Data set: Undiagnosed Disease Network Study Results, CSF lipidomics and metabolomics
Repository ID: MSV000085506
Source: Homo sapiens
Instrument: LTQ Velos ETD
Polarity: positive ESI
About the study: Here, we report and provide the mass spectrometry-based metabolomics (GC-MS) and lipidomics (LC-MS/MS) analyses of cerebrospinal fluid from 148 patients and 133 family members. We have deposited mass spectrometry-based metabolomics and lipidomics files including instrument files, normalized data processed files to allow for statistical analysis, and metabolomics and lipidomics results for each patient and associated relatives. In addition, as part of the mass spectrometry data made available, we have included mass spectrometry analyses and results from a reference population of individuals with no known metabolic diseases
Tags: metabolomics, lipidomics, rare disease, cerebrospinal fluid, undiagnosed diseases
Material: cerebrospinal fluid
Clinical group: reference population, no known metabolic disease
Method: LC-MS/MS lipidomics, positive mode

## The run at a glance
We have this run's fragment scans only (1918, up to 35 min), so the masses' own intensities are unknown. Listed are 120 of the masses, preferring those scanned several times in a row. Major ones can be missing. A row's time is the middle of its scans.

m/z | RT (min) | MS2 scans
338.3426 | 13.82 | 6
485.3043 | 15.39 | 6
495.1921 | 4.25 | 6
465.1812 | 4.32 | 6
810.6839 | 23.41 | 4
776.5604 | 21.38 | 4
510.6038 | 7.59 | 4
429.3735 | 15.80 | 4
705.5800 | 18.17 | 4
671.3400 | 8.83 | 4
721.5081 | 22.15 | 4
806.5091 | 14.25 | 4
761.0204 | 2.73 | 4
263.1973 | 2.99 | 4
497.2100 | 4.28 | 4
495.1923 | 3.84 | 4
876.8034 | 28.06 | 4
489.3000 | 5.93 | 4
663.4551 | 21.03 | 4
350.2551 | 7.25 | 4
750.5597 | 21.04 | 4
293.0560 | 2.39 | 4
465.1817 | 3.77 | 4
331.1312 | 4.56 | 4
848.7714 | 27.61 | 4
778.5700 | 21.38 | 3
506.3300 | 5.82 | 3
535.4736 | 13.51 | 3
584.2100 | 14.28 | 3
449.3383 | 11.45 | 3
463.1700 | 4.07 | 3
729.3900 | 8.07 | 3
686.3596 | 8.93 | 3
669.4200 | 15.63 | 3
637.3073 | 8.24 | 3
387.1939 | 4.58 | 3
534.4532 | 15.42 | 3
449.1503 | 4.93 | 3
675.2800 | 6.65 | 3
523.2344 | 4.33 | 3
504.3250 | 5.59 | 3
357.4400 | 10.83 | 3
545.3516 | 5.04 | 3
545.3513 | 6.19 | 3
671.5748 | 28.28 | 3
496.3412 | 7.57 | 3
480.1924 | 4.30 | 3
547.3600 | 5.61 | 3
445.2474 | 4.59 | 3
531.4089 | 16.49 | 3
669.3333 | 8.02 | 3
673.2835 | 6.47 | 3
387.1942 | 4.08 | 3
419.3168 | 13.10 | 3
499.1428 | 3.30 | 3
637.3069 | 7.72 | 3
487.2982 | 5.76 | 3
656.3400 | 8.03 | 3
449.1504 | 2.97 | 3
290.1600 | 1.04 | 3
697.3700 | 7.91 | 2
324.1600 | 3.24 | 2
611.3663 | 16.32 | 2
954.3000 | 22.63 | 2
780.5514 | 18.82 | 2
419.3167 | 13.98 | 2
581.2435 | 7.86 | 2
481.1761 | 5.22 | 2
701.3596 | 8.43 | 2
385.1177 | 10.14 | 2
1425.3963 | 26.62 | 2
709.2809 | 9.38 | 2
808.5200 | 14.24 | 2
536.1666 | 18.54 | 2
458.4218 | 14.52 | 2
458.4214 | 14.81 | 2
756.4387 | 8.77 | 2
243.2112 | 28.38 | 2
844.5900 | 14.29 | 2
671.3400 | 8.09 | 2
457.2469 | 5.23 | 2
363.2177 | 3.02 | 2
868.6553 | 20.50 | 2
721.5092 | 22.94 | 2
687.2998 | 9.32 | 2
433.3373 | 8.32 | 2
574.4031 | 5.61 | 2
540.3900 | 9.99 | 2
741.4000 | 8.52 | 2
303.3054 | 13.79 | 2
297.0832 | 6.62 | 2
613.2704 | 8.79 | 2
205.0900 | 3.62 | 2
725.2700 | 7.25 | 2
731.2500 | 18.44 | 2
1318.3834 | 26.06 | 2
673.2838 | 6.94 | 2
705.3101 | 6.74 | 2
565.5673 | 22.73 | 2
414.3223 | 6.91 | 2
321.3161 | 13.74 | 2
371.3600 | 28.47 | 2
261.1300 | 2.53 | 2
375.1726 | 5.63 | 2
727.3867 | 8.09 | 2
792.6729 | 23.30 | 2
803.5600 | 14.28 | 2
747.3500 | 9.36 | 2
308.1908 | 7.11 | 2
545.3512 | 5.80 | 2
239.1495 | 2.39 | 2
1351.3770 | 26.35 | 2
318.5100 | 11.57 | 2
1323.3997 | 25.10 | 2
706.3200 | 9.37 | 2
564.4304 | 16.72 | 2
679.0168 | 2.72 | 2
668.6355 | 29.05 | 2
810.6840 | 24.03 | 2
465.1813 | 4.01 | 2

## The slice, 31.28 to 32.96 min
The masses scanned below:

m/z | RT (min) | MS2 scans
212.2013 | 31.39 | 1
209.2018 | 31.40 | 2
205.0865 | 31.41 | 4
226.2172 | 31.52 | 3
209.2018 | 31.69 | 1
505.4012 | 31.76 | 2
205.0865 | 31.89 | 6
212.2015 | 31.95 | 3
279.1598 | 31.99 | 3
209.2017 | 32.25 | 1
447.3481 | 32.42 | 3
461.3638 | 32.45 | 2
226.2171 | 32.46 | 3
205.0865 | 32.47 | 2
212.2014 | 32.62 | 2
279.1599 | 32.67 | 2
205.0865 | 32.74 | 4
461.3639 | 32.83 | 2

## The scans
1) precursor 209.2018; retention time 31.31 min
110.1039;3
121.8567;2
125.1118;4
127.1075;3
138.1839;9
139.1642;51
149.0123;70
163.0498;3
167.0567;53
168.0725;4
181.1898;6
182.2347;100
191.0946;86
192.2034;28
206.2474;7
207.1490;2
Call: Likely siloxane background ion. A better scan would help confirm this. Confidence 0.83.

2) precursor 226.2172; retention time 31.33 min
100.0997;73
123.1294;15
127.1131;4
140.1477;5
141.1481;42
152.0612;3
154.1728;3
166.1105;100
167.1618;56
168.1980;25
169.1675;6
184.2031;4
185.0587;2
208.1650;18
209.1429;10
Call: Ion formula probably C14H28NO+. A better scan would help confirm this. Some main peaks are unassigned, so the spectrum may be mixed.

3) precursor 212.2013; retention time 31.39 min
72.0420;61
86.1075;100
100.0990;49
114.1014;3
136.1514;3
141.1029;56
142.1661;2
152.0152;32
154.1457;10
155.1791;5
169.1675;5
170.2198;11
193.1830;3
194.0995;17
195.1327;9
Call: Ion formula probably C13H26NO+. Some main peaks are unassigned, so the spectrum may be mixed.

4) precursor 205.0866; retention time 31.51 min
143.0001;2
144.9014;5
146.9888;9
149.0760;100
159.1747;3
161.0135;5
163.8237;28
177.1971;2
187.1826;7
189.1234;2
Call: Ion formula C12H13O3+; adduct and structure open. A better scan would help confirm this. Some main peaks are unassigned, so the spectrum may be mixed.

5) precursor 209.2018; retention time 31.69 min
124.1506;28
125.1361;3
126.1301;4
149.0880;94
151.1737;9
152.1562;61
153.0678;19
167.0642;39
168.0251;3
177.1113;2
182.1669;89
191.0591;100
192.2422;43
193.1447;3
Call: Ion formula probably C13H25N2+. A better scan would help confirm this.

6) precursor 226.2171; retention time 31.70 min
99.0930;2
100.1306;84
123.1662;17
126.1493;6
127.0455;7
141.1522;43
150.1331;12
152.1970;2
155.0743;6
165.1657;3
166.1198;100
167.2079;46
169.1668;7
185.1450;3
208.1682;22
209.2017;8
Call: Ion formula probably C14H28NO+. A better scan would help confirm this. Some main peaks are unassigned, so the spectrum may be mixed.

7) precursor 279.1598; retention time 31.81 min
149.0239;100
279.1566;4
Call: Likely formula C16H22O4 ([M+H]+, ion C16H23O4+). Confidence 0.78.
Ranked candidates for C16H22O4 [M+H]+:
  Dibutyl phthalate, CCCCOC(=O)c1ccccc1C(=O)OCCCC (30%)
  Octyl hydrogen phthalate, CCCCCCCCOC(=O)c1ccccc1C(=O)O (7%)
  Diisobutyl phthalate, CC(C)COC(=O)c1ccccc1C(=O)OCC(C)C (7%)
  other (56%)
Fragment ions:
  149.0239 C8H5O3+

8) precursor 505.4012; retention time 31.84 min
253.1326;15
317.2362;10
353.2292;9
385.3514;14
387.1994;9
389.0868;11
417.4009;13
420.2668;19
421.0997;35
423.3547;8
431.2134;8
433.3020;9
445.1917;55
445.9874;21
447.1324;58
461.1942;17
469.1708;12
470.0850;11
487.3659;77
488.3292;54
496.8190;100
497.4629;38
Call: Ion formula probably C30H53N2O4+. A better scan would help confirm this.

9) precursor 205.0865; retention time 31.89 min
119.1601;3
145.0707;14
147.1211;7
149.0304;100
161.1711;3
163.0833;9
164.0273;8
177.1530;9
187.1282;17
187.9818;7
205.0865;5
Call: Ion formula probably C12H13O3+. A better scan would help confirm this. Some main peaks are unassigned, so the spectrum may be mixed.

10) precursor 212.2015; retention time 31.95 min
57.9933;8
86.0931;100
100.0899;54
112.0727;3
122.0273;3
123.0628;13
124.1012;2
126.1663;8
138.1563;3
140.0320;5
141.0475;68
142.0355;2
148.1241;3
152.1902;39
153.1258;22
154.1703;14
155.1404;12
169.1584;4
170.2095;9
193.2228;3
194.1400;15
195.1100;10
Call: Ion formula C13H26NO+; adduct and structure open. A better scan would help confirm this. Some main peaks are unassigned, so the spectrum may be mixed.

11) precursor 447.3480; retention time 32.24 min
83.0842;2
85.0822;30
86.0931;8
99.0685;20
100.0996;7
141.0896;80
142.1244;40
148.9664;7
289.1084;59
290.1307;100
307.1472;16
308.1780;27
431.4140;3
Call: Ion formula probably C28H47O4+. A better scan would help confirm this. Some main peaks are unassigned, so the spectrum may be mixed.

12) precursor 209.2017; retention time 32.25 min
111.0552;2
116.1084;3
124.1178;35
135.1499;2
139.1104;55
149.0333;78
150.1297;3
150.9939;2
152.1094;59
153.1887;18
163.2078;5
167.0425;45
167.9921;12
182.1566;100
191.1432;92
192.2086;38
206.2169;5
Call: Ion formula probably C13H25N2+. A better scan would help confirm this.

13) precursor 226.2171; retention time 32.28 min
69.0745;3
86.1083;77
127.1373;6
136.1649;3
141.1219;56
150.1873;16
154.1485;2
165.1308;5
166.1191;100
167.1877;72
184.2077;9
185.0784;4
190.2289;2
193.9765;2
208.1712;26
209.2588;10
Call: Ion formula probably C14H28NO+. A better scan would help confirm this.

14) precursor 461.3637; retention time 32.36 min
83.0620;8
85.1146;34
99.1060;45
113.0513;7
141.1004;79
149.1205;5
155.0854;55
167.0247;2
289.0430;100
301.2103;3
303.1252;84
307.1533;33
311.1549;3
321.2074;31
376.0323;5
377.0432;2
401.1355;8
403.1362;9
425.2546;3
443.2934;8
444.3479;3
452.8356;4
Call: Ion formula probably C29H49O4+. A better scan would help confirm this. Some main peaks are unassigned, so the spectrum may be mixed.

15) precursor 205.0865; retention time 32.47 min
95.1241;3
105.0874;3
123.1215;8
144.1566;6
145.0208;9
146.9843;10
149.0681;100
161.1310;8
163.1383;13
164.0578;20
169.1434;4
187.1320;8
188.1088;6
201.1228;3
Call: Ion formula C12H13O3+; adduct and structure open. A better scan would help confirm this. Some main peaks are unassigned, so the spectrum may be mixed.

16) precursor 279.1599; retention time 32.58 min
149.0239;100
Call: Likely formula C16H22O4 ([M+H]+, ion C16H23O4+). Confidence 0.78. Likely class: Benzene and substituted derivatives.
Ranked candidates for C16H22O4 [M+H]+:
  Dibutyl phthalate, CCCCOC(=O)c1ccccc1C(=O)OCCCC (30%)
  Diisobutyl phthalate, CC(C)COC(=O)c1ccccc1C(=O)OCC(C)C (8%)
  Octyl hydrogen phthalate, CCCCCCCCOC(=O)c1ccccc1C(=O)O (7%)
  other (55%)
Fragment ions:
  149.0239 C8H5O3+

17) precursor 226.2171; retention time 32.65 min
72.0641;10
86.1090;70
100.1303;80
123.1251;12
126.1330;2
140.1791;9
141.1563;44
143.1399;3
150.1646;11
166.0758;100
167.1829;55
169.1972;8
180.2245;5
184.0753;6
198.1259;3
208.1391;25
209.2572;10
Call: Ion formula probably C14H28NO+. A better scan would help confirm this. Some main peaks are unassigned, so the spectrum may be mixed.

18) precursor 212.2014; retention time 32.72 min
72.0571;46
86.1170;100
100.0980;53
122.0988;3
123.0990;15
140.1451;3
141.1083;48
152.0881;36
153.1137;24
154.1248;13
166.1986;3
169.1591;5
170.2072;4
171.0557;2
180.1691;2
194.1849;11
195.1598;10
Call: Ion formula probably C13H26NO+. Some main peaks are unassigned, so the spectrum may be mixed.

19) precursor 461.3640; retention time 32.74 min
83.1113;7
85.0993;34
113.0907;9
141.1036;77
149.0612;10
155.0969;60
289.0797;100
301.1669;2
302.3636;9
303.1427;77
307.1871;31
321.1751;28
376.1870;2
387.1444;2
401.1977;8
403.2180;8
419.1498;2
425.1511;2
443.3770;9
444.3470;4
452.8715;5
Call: Ion formula probably C29H49O4+. A better scan would help confirm this. Some main peaks are unassigned, so the spectrum may be mixed.

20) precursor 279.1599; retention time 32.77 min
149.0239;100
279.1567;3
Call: Likely formula C16H22O4 ([M+H]+, ion C16H23O4+). Confidence 0.78. Likely class: Benzene and substituted derivatives.
Ranked candidates for C16H22O4 [M+H]+:
  Dibutyl phthalate, CCCCOC(=O)c1ccccc1C(=O)OCCCC (30%)
  Diisobutyl phthalate, CC(C)COC(=O)c1ccccc1C(=O)OCC(C)C (7%)
  Octyl hydrogen phthalate, CCCCCCCCOC(=O)c1ccccc1C(=O)O (6%)
  other (57%)
Fragment ions:
  279.1567 C16H23O4+ (precursor)
  149.0239 C8H5O3+

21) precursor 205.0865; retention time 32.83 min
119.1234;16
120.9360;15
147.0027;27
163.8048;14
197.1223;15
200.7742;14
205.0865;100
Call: Ion formula probably C12H13O3+. A better scan would help confirm this.

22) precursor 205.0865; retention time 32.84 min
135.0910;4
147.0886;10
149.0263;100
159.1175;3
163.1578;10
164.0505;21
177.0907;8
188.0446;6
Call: Ion formula probably C12H13O3+. Some main peaks are unassigned, so the spectrum may be mixed.

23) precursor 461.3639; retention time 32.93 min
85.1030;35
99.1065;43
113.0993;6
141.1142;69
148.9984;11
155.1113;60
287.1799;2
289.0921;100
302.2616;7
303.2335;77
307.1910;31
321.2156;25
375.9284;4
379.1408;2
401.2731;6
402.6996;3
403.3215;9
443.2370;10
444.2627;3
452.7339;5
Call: Ion formula probably C29H49O4+. A better scan would help confirm this. Some main peaks are unassigned, so the spectrum may be mixed.

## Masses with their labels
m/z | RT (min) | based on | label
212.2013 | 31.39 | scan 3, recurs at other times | tentatively C13H26NO+ (the spectrum may be mixed) (perhaps background, or a peak's tail)
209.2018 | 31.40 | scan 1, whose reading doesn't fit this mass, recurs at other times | unassigned (perhaps background, or a peak's tail)
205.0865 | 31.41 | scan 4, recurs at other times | probably C12H13O3+ (the spectrum may be mixed) (perhaps background, or a peak's tail)
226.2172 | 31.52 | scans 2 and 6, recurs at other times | tentatively C14H28NO+ (the spectrum may be mixed) (perhaps background, or a peak's tail)
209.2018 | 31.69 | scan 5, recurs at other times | tentatively C13H25N2+ (perhaps background, or a peak's tail)
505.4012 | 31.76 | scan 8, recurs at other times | tentatively C30H53N2O4+ (perhaps background, or a peak's tail)
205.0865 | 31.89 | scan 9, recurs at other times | tentatively C12H13O3+ (the spectrum may be mixed) (perhaps background, or a peak's tail)
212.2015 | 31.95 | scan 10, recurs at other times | probably C13H26NO+ (the spectrum may be mixed) (perhaps background, or a peak's tail)
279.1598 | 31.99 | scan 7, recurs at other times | probably C16H22O4 [M+H]+ (perhaps background, or a peak's tail)
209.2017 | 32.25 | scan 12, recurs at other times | tentatively C13H25N2+ (perhaps background, or a peak's tail)
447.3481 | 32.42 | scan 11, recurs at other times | tentatively C28H47O4+ (the spectrum may be mixed) (perhaps background, or a peak's tail)
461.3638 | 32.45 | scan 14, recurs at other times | tentatively C29H49O4+ (the spectrum may be mixed) (perhaps background, or a peak's tail)
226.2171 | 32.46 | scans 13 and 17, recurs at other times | tentatively C14H28NO+ (perhaps background, or a peak's tail)
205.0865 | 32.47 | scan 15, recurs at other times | probably C12H13O3+ (the spectrum may be mixed) (perhaps background, or a peak's tail)
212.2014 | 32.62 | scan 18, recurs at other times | tentatively C13H26NO+ (the spectrum may be mixed) (perhaps background, or a peak's tail)
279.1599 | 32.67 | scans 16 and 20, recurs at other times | probably C16H22O4 [M+H]+ (perhaps background, or a peak's tail)
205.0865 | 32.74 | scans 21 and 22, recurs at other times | tentatively C12H13O3+ (perhaps background, or a peak's tail)
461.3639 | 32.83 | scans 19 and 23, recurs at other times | tentatively C29H49O4+ (the spectrum may be mixed) (perhaps background, or a peak's tail)